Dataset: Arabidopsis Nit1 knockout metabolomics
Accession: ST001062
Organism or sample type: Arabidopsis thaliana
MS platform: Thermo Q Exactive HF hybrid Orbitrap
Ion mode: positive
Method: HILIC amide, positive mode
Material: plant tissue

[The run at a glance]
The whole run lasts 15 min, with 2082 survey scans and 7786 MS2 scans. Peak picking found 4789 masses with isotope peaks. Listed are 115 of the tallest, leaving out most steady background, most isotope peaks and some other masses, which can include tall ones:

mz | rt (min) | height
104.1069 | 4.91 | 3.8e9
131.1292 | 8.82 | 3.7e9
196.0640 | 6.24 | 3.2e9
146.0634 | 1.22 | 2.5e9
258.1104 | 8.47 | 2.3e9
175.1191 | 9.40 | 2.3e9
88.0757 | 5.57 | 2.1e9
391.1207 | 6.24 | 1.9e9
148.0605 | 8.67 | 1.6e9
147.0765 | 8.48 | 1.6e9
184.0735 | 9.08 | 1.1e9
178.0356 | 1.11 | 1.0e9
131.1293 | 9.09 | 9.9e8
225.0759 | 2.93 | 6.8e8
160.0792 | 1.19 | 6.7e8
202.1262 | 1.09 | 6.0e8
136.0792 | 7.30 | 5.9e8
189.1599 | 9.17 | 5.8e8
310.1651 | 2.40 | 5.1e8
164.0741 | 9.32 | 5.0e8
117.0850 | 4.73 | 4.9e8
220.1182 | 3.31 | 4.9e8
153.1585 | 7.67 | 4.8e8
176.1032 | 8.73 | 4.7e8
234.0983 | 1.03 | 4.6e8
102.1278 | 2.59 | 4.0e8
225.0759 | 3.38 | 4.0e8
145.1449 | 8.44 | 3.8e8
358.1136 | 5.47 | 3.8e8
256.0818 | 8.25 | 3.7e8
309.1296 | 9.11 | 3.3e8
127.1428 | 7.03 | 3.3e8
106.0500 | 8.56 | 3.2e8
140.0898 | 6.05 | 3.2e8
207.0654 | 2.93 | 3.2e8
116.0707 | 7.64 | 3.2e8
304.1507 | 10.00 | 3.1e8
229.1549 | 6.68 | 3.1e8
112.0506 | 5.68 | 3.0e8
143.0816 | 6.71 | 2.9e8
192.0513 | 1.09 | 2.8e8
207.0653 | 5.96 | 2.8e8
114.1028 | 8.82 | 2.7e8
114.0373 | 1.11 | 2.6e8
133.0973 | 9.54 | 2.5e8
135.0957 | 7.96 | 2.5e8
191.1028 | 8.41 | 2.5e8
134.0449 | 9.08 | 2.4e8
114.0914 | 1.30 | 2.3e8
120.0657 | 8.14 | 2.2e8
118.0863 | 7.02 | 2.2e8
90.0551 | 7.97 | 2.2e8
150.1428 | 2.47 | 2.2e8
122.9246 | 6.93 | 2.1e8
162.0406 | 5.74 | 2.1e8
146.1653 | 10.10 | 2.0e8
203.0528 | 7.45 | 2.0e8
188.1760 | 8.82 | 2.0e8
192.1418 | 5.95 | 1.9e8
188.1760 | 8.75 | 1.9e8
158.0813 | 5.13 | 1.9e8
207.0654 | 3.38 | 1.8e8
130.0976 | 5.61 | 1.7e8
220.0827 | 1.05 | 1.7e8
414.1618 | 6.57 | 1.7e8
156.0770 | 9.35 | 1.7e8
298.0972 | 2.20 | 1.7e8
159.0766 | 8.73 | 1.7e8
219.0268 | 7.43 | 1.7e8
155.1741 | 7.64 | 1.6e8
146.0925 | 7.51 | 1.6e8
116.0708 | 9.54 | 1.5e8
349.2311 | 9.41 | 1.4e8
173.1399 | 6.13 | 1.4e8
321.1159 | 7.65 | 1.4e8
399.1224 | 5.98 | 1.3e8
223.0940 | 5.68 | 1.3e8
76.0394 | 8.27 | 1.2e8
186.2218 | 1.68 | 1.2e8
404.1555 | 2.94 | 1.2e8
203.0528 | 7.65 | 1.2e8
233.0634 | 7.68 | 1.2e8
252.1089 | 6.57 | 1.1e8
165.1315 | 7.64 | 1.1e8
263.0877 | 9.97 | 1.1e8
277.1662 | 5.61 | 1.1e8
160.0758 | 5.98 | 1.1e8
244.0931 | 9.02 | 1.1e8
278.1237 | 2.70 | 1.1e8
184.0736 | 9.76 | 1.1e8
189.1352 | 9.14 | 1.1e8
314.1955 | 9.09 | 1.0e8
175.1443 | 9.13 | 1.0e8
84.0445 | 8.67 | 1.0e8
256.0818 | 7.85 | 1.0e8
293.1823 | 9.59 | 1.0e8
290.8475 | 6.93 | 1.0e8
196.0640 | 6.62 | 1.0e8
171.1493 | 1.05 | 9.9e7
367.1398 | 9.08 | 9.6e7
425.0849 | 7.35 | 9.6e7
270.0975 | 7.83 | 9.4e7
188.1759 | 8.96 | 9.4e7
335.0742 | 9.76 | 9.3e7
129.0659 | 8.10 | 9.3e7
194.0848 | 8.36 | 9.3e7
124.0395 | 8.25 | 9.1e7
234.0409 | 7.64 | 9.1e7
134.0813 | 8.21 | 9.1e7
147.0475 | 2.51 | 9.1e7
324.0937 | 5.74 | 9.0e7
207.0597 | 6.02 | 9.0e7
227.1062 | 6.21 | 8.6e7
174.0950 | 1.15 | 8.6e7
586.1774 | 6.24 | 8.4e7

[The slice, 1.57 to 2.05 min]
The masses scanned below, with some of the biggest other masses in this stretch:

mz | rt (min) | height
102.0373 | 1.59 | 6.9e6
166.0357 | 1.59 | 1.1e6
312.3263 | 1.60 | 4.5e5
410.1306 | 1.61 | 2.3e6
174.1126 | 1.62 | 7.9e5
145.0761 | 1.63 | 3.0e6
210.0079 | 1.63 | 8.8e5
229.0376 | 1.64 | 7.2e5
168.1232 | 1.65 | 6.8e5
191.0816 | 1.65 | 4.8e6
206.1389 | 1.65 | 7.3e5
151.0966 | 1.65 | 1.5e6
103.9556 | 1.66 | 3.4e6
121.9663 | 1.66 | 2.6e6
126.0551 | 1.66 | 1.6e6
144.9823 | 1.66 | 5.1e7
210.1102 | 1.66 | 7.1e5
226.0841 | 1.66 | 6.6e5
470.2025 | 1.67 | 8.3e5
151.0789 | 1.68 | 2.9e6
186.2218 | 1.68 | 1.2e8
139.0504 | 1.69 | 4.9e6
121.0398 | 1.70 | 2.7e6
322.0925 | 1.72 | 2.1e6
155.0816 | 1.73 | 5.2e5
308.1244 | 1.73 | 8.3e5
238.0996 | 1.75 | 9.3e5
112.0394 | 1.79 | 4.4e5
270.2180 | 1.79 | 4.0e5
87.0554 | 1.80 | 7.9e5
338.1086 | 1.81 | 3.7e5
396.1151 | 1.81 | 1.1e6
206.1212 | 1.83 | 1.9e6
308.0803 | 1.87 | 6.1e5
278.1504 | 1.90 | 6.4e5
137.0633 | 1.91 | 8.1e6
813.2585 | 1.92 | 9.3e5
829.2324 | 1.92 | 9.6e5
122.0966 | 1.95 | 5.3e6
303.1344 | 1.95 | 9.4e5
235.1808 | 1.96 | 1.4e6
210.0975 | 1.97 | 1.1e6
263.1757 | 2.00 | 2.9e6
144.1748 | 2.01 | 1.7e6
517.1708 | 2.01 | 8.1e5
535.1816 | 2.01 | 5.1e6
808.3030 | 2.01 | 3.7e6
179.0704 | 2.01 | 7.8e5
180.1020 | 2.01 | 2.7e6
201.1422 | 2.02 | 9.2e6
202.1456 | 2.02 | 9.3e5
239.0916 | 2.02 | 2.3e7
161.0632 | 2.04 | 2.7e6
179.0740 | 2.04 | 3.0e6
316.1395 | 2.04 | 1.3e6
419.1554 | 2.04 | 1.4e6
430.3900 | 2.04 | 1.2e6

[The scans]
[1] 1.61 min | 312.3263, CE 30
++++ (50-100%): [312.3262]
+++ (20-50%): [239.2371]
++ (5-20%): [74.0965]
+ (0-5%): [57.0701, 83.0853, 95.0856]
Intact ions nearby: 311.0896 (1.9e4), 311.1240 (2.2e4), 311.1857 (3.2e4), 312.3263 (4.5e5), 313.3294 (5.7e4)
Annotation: The ion is C20H42NO+. (p = 1.00).
Assigned peaks:
  57.0701: C4H9+
  74.0965: C4H12N+
  83.0853: C6H11+
  95.0856: C7H11+
  239.2371: C16H31O+
  312.3262: C20H42NO+ (precursor)

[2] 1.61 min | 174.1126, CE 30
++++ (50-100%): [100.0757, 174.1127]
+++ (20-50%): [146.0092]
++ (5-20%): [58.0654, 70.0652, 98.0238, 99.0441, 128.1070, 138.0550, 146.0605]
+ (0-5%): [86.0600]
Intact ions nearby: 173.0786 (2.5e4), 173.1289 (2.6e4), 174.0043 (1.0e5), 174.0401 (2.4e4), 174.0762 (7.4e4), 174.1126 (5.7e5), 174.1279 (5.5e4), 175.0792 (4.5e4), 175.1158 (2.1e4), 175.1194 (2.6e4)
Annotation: C8H16NO3+; most likely C8H15NO3 as [M+H]+. No structure assigned. (p = 0.88).
Assigned peaks:
  58.0654: C3H8N+
  70.0652: C4H8N+
  86.0600: C4H8NO+
  99.0441: C5H7O2+
  100.0757: C5H10NO+
  128.1070: C7H14NO+
  174.1127: C8H16NO3+ (precursor)

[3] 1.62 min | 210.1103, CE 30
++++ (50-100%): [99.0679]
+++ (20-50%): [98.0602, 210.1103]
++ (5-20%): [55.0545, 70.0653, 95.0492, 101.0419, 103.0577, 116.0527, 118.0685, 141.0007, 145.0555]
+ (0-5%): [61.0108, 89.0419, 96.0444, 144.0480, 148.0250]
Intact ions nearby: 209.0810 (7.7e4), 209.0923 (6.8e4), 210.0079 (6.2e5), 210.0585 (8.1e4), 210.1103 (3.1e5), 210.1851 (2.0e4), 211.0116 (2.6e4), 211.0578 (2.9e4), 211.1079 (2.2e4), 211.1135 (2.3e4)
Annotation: The ion is C9H17NNaO3+. This ion alone may not settle the call. (p = 0.97).
Assigned peaks:
  55.0545: C4H7+
  70.0653: C4H8N+
  95.0492: C6H7O+
  96.0444: C5H6NO+
  98.0602: C5H8NO+
  210.1103: C9H17NNaO3+ (precursor)

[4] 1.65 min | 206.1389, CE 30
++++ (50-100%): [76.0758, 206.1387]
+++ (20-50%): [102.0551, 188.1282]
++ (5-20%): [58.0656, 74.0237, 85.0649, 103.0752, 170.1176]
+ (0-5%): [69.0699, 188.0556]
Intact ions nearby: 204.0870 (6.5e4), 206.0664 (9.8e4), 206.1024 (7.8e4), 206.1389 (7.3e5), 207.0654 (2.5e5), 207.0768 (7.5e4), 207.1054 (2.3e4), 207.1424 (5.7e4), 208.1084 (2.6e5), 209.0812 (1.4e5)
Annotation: Dexpanthenol, C9H19NO4, [M+H]+, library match (level 2). SMILES CC(C)(CO)C(O)C(=O)NCCCO. (Lipids and lipid-like molecules / Fatty Acyls).
Assigned peaks:
  58.0656: C3H8N+
  69.0699: C5H9+
  74.0237: C2H4NO2+
  76.0758: C3H10NO+
  85.0649: C5H9O+
  102.0551: C4H8NO2+ (piece *C(=O)NCCCO)
  103.0752: C5H11O2+ (piece *C(O)C(C)(C)CO)
  170.1176: C9H16NO2+
  188.1282: C9H18NO3+
  206.1387: C9H20NO4+ (precursor)

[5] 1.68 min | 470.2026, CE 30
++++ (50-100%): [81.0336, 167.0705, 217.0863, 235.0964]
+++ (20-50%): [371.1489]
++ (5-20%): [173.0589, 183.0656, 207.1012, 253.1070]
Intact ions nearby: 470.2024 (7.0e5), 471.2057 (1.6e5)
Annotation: The ion is C22H32NO10+. (p = 0.99).
Assigned peaks:
  81.0336: C5H5O+
  167.0705: C9H11O3+
  183.0656: C9H11O4+
  207.1012: C12H15O3+
  217.0863: C13H13O3+
  235.0964: C13H15O4+
  253.1070: C13H17O5+
  371.1489: C21H23O6+

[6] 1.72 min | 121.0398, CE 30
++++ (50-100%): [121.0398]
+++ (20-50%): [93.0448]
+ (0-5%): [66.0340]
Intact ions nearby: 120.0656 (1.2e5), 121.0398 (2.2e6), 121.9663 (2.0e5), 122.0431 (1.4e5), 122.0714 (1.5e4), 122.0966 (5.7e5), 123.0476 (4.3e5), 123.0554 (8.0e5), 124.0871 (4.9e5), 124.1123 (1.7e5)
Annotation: The ion is C6H5N2O+. (p = 1.00).
Assigned peaks:
  66.0340: C4H4N+
  93.0448: C5H5N2+
  121.0398: C6H5N2O+ (precursor)
Possible structures for C6H4N2O [M+H]+ (probability):
  2-formylpyrrole-1-carbonitrile, N#Cn1cccc1C=O 0.04
  pyrrolo[1,2-a]imidazol-5-one, O=C1C=Cc2nccn21 0.04
  5-formyl-1H-pyrrole-2-carbonitrile, N#Cc1ccc(C=O)[nH]1 0.04
  none of these 0.88

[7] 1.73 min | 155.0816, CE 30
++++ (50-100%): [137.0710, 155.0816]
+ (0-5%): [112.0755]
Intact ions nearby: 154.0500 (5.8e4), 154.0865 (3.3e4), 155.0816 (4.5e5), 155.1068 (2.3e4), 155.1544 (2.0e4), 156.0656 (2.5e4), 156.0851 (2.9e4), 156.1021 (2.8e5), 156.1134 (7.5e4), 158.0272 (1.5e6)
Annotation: C7H11N2O2+; most likely C7H10N2O2 as [M+H]+. No structure assigned. (p = 0.88).
Assigned peaks:
  112.0755: C6H10NO+
  137.0710: C7H9N2O+
  155.0816: C7H11N2O2+ (precursor)

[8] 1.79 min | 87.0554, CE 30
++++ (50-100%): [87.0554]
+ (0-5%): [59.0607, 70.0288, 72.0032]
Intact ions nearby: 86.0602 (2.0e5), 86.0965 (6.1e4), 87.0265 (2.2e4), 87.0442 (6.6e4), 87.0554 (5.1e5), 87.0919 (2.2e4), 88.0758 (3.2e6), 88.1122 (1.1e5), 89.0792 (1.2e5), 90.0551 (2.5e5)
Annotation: C3H7N2O+; most likely C3H6N2O as [M+H]+. No structure assigned. (p = 0.97).
Assigned peaks:
  59.0607: C2H7N2+
  70.0288: C3H4NO+
  87.0554: C3H7N2O+ (precursor)
Possible structures for C3H6N2O [M+H]+ (probability):
  2-Imidazolidinone, O=C1NCCN1 0.29
  imidazolidin-4-one, O=C1CNCN1 0.04
  2-oxopropanimidamide, CC(=O)C(=N)N 0.04
  none of these 0.63

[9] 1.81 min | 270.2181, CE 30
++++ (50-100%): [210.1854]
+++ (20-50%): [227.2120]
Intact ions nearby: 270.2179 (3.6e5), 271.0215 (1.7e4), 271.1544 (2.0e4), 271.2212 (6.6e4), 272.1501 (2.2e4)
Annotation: Best ion formula, uncertain: C14H28N3O2+. (p = 0.88).
Assigned peaks:
  210.1854: C13H24NO+
  227.2120: C13H27N2O+

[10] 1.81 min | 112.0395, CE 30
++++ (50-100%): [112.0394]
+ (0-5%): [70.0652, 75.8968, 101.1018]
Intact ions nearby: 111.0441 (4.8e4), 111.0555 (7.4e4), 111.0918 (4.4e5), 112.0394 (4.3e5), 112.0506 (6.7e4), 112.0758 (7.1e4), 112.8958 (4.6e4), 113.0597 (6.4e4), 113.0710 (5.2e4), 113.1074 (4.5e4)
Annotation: Best ion formula, uncertain: C5H6NO2+.

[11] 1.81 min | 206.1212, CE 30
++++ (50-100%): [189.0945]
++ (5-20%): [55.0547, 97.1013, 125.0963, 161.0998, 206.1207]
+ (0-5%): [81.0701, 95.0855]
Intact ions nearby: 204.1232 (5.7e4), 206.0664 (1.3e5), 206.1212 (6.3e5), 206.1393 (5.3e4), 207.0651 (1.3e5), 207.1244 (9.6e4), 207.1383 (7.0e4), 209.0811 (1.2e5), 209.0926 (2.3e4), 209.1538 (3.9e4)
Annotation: The ion is C9H20NO2S+. (p = 0.99).
Assigned peaks:
  55.0547: C4H7+
  81.0701: C6H9+
  95.0855: C7H11+
  97.1013: C7H13+
  125.0963: C8H13O+
  161.0998: C8H17OS+
  189.0945: C9H17O2S+
  206.1207: C9H20NO2S+ (precursor)

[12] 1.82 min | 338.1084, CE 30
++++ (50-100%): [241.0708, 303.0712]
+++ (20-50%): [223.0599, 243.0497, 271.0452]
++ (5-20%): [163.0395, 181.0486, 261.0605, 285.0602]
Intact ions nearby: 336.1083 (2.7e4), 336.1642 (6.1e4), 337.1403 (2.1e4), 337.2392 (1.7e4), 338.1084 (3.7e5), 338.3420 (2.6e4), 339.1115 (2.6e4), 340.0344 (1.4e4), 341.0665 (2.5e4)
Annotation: The ion is best explained as C12H20NO10+.
Assigned peaks:
  163.0395: C9H7O3+
  223.0599: C11H11O5+
  241.0708: C11H13O6+
  243.0497: C10H11O7+
  261.0605: C10H13O8+
  271.0452: C11H11O8+
  285.0602: C12H13O8+
  303.0712: C12H15O9+

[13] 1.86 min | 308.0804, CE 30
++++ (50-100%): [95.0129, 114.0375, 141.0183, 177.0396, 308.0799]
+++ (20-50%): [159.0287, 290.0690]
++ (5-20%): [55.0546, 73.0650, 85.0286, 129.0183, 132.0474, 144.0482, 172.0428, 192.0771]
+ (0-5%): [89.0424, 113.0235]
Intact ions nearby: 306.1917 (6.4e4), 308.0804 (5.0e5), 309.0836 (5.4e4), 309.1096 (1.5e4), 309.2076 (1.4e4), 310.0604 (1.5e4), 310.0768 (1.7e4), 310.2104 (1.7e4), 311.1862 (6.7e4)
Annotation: Best ion formula, uncertain: C11H18NO7S+. (p = 0.51).
Assigned peaks:
  55.0546: C4H7+
  73.0650: C4H9O+
  85.0286: C4H5O2+
  89.0424: C4H9S+
  95.0129: C5H3O2+
  113.0235: C5H5O3+
  114.0375: C5H8NS+
  129.0183: C5H5O4+
  132.0474: C5H10NOS+
  141.0183: C6H5O4+
  144.0482: C6H10NOS+
  159.0287: C6H7O5+
  172.0428: C7H10NO2S+
  177.0396: C6H9O6+
  290.0690: C11H16NO6S+
  308.0799: C11H18NO7S+ (precursor)

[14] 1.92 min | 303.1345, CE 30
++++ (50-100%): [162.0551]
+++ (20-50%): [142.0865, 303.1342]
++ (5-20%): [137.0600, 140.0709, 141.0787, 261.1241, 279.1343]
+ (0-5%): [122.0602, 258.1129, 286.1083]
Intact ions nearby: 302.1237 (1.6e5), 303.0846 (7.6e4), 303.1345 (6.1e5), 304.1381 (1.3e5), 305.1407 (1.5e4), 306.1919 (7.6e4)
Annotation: C16H19N2O4+; most likely C16H18N2O4 as [M+H]+. No structure assigned. (p = 0.85).
Assigned peaks:
  122.0602: C7H8NO+
  137.0600: C8H9O2+
  140.0709: C7H10NO2+
  142.0865: C7H12NO2+
  162.0551: C9H8NO2+
  258.1129: C15H16NO3+
  261.1241: C14H17N2O3+
  286.1083: C16H16NO4+
  303.1342: C16H19N2O4+ (precursor)

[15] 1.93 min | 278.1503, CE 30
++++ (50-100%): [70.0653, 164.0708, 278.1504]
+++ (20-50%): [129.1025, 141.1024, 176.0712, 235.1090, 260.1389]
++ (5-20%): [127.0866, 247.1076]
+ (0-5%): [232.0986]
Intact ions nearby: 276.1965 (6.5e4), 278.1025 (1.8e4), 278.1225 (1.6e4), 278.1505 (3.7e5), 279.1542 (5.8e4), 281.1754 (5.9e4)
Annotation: C14H20N3O3+; most likely C14H19N3O3 as [M+H]+. No structure assigned. (p = 0.92).
Assigned peaks:
  70.0653: C4H8N+
  127.0866: C6H11N2O+
  129.1025: C6H13N2O+
  141.1024: C7H13N2O+
  164.0708: C9H10NO2+
  176.0712: C10H10NO2+
  247.1076: C13H15N2O3+
  260.1389: C14H18N3O2+
  278.1504: C14H20N3O3+ (precursor)

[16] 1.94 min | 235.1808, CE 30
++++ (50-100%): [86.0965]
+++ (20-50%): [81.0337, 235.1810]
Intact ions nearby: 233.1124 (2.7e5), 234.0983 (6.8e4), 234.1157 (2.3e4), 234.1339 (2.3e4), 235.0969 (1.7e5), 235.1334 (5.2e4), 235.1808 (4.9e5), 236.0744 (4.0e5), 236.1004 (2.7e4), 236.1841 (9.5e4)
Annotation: C14H23N2O+; most likely C14H22N2O as [M+H]+. No structure assigned. (p = 0.89). Class: Carboxylic acids and derivatives.
Assigned peaks:
  81.0337: C5H5O+
  86.0965: C5H12N+
  235.1810: C14H23N2O+ (precursor)

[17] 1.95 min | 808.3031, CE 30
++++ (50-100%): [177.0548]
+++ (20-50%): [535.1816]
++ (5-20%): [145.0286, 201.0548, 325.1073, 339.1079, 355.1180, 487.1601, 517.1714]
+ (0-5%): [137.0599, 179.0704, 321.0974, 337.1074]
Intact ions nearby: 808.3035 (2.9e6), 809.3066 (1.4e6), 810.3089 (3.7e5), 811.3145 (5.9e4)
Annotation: C38H50NO18+; most likely C38H46O18 as [M+NH4]+. No structure assigned. (p = 0.96).
Assigned peaks:
  137.0599: C8H9O2+
  145.0286: C9H5O2+
  177.0548: C10H9O3+
  179.0704: C10H11O3+
  201.0548: C12H9O3+
  321.0974: C16H17O7+
  325.1073: C19H17O5+
  337.1074: C20H17O5+
  339.1079: C16H19O8+
  355.1180: C20H19O6+
  487.1601: C25H27O10+
  517.1714: C26H29O11+
  535.1816: C26H31O12+

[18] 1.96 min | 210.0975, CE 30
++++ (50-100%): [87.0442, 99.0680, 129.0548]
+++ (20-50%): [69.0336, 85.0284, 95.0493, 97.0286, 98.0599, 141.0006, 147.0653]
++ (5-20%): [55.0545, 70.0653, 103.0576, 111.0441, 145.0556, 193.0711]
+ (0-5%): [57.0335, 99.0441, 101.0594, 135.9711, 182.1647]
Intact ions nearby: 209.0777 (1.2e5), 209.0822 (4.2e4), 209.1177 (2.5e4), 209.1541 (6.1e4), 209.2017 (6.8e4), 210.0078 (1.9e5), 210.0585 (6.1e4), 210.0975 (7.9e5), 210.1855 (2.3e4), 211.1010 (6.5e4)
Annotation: The ion is C7H16NO6+. (p = 0.99).
Assigned peaks:
  55.0545: C4H7+
  57.0335: C3H5O+
  69.0336: C4H5O+
  85.0284: C4H5O2+
  87.0442: C4H7O2+
  95.0493: C6H7O+
  97.0286: C5H5O2+
  99.0441: C5H7O2+
  101.0594: C5H9O2+
  111.0441: C6H7O2+
  129.0548: C6H9O3+
  147.0653: C6H11O4+
  193.0711: C7H13O6+

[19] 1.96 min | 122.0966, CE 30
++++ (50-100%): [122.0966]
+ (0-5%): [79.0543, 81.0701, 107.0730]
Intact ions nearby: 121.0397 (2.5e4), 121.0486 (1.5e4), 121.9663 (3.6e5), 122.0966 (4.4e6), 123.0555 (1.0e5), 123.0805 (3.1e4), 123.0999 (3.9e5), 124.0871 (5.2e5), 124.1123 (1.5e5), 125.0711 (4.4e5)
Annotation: The ion is C8H12N+. (p = 1.00).
Assigned peaks:
  79.0543: C6H7+
  81.0701: C6H9+
  107.0730: C7H9N+•
  122.0966: C8H12N+ (precursor)

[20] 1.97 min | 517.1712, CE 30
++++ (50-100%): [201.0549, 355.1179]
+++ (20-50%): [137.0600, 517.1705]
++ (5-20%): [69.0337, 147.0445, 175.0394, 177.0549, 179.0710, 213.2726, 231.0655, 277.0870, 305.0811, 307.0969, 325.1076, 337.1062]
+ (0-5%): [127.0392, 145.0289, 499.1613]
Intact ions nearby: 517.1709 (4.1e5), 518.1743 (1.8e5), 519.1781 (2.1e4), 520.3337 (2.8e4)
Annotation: The ion is C26H29O11+. (p = 1.00).
Assigned peaks:
  69.0337: C4H5O+
  127.0392: C6H7O3+
  137.0600: C8H9O2+
  145.0289: C9H5O2+
  147.0445: C9H7O2+
  175.0394: C10H7O3+
  177.0549: C10H9O3+
  179.0710: C10H11O3+
  201.0549: C12H9O3+
  231.0655: C13H11O4+
  277.0870: C18H13O3+
  305.0811: C19H13O4+
  307.0969: C19H15O4+
  325.1076: C19H17O5+
  355.1179: C20H19O6+
  499.1613: C26H27O10+
  517.1705: C26H29O11+ (precursor)

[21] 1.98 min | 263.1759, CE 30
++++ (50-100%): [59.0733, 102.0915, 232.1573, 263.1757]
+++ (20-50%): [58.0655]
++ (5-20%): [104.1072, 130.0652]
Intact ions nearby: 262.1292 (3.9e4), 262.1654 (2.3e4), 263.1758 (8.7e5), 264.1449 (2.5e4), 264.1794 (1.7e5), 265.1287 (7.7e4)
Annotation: The ion is C15H23N2O2+. (p = 0.97). Class: Indoles and derivatives.
Assigned peaks:
  58.0655: C3H8N+
  102.0915: C5H12NO+
  104.1072: C5H14NO+
  130.0652: C9H8N+
  232.1573: C14H20N2O+•
  263.1757: C15H23N2O2+ (precursor)

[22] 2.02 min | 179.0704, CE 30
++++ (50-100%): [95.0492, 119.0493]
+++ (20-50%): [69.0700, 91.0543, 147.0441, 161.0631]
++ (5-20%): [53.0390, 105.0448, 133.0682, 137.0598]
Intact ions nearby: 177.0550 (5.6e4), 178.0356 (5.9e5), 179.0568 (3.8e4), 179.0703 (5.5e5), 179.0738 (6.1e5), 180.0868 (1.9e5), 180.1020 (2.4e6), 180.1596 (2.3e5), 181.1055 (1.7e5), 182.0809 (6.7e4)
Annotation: C10H11O3+; most likely C10H10O3 as [M+H]+. No structure assigned. (p = 0.75) The spectrum may be mixed.
Assigned peaks:
  53.0390: C4H5+
  91.0543: C7H7+
  95.0492: C6H7O+
  119.0493: C8H7O+
  137.0598: C8H9O2+
  147.0441: C9H7O2+

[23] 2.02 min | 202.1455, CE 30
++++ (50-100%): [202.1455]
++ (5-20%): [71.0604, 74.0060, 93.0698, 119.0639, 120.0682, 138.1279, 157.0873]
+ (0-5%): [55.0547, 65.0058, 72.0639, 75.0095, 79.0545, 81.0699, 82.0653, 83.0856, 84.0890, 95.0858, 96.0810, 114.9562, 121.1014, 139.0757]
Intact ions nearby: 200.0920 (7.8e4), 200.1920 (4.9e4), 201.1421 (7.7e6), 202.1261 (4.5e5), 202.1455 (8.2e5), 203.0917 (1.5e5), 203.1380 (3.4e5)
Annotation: C10H21N2S+; most likely C10H20N2S as [M+H]+. No structure assigned. The selected precursor is its M+1 isotope peak. (p = 0.91)

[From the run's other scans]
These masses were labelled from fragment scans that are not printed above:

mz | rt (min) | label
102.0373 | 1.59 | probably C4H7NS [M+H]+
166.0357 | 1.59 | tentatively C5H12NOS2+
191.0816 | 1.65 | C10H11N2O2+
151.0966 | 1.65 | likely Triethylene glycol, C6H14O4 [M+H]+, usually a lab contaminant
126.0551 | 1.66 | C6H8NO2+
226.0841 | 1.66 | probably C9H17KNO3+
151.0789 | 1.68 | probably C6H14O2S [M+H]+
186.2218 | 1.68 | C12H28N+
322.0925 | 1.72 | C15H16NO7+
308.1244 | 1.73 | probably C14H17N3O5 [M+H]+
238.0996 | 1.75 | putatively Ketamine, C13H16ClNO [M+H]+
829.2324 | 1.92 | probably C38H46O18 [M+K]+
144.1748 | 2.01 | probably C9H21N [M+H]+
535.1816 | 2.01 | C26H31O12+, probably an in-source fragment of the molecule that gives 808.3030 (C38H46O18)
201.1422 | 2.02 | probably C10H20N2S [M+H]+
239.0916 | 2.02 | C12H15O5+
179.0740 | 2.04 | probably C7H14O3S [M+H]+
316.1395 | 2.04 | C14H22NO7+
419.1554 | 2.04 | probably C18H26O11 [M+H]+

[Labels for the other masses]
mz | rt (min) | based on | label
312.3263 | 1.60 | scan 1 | C20H42NO+
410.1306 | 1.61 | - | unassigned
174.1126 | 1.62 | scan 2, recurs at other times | probably C8H15NO3 [M+H]+ (perhaps background, or a peak's tail)
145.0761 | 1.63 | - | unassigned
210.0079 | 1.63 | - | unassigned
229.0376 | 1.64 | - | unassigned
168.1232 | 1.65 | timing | probably [M+NH4]+ of the molecule that gives 151.0966 (likely Triethylene glycol), usually a lab contaminant
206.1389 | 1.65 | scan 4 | putatively Dexpanthenol, C9H19NO4 [M+H]+
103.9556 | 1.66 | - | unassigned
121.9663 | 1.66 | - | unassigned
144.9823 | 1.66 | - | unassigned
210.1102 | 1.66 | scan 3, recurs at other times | probably C9H17NNaO3+ (perhaps background, or a peak's tail)
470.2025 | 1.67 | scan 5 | C22H32NO10+
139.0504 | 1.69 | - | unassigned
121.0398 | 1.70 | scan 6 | C6H5N2O+
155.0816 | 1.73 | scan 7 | probably C7H10N2O2 [M+H]+
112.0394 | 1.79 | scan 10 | tentatively C5H6NO2+
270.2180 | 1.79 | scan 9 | tentatively C14H28N3O2+
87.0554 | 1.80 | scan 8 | probably C3H6N2O [M+H]+
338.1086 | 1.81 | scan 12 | C12H20NO10+
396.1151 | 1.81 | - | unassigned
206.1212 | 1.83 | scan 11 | C9H20NO2S+
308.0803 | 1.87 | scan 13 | tentatively C11H18NO7S+
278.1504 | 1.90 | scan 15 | probably C14H19N3O3 [M+H]+
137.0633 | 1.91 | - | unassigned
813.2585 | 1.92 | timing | probably [M+Na]+ of the molecule that gives 829.2324 (C38H46O18)
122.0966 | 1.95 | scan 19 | C8H12N+
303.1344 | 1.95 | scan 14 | probably C16H18N2O4 [M+H]+
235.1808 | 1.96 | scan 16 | probably C14H22N2O [M+H]+
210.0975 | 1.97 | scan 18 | C7H16NO6+
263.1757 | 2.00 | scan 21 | C15H23N2O2+
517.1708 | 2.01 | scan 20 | C26H29O11+
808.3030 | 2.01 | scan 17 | probably C38H46O18 [M+NH4]+
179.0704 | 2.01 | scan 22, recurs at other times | probably C10H10O3 [M+H]+ (the spectrum may be mixed) (perhaps background, or a peak's tail)
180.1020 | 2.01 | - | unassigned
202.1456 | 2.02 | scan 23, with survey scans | probably an isotope peak of 201.1422
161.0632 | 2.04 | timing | probably [M+H-H2O]+ of the molecule that gives 179.0740 (C7H14O3S)
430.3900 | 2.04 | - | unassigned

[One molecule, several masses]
- At 1.65 min, 2 masses probably come from one molecule, likely Triethylene glycol (C6H14O4), usually a lab contaminant: 151.0966 [M+H]+ and 168.1232 [M+NH4]+.
- At 1.92 min, 2 masses probably come from one molecule, C38H46O18: 829.2324 [M+K]+ and 813.2585 [M+Na]+.
- At 2.01 min, 2 masses probably come from one molecule, C38H46O18: 808.3030 [M+NH4]+ and 535.1816 fragment.
- At 2.04 min, 2 masses probably come from one molecule, C7H14O3S: 179.0740 [M+H]+ and 161.0632 [M+H-H2O]+.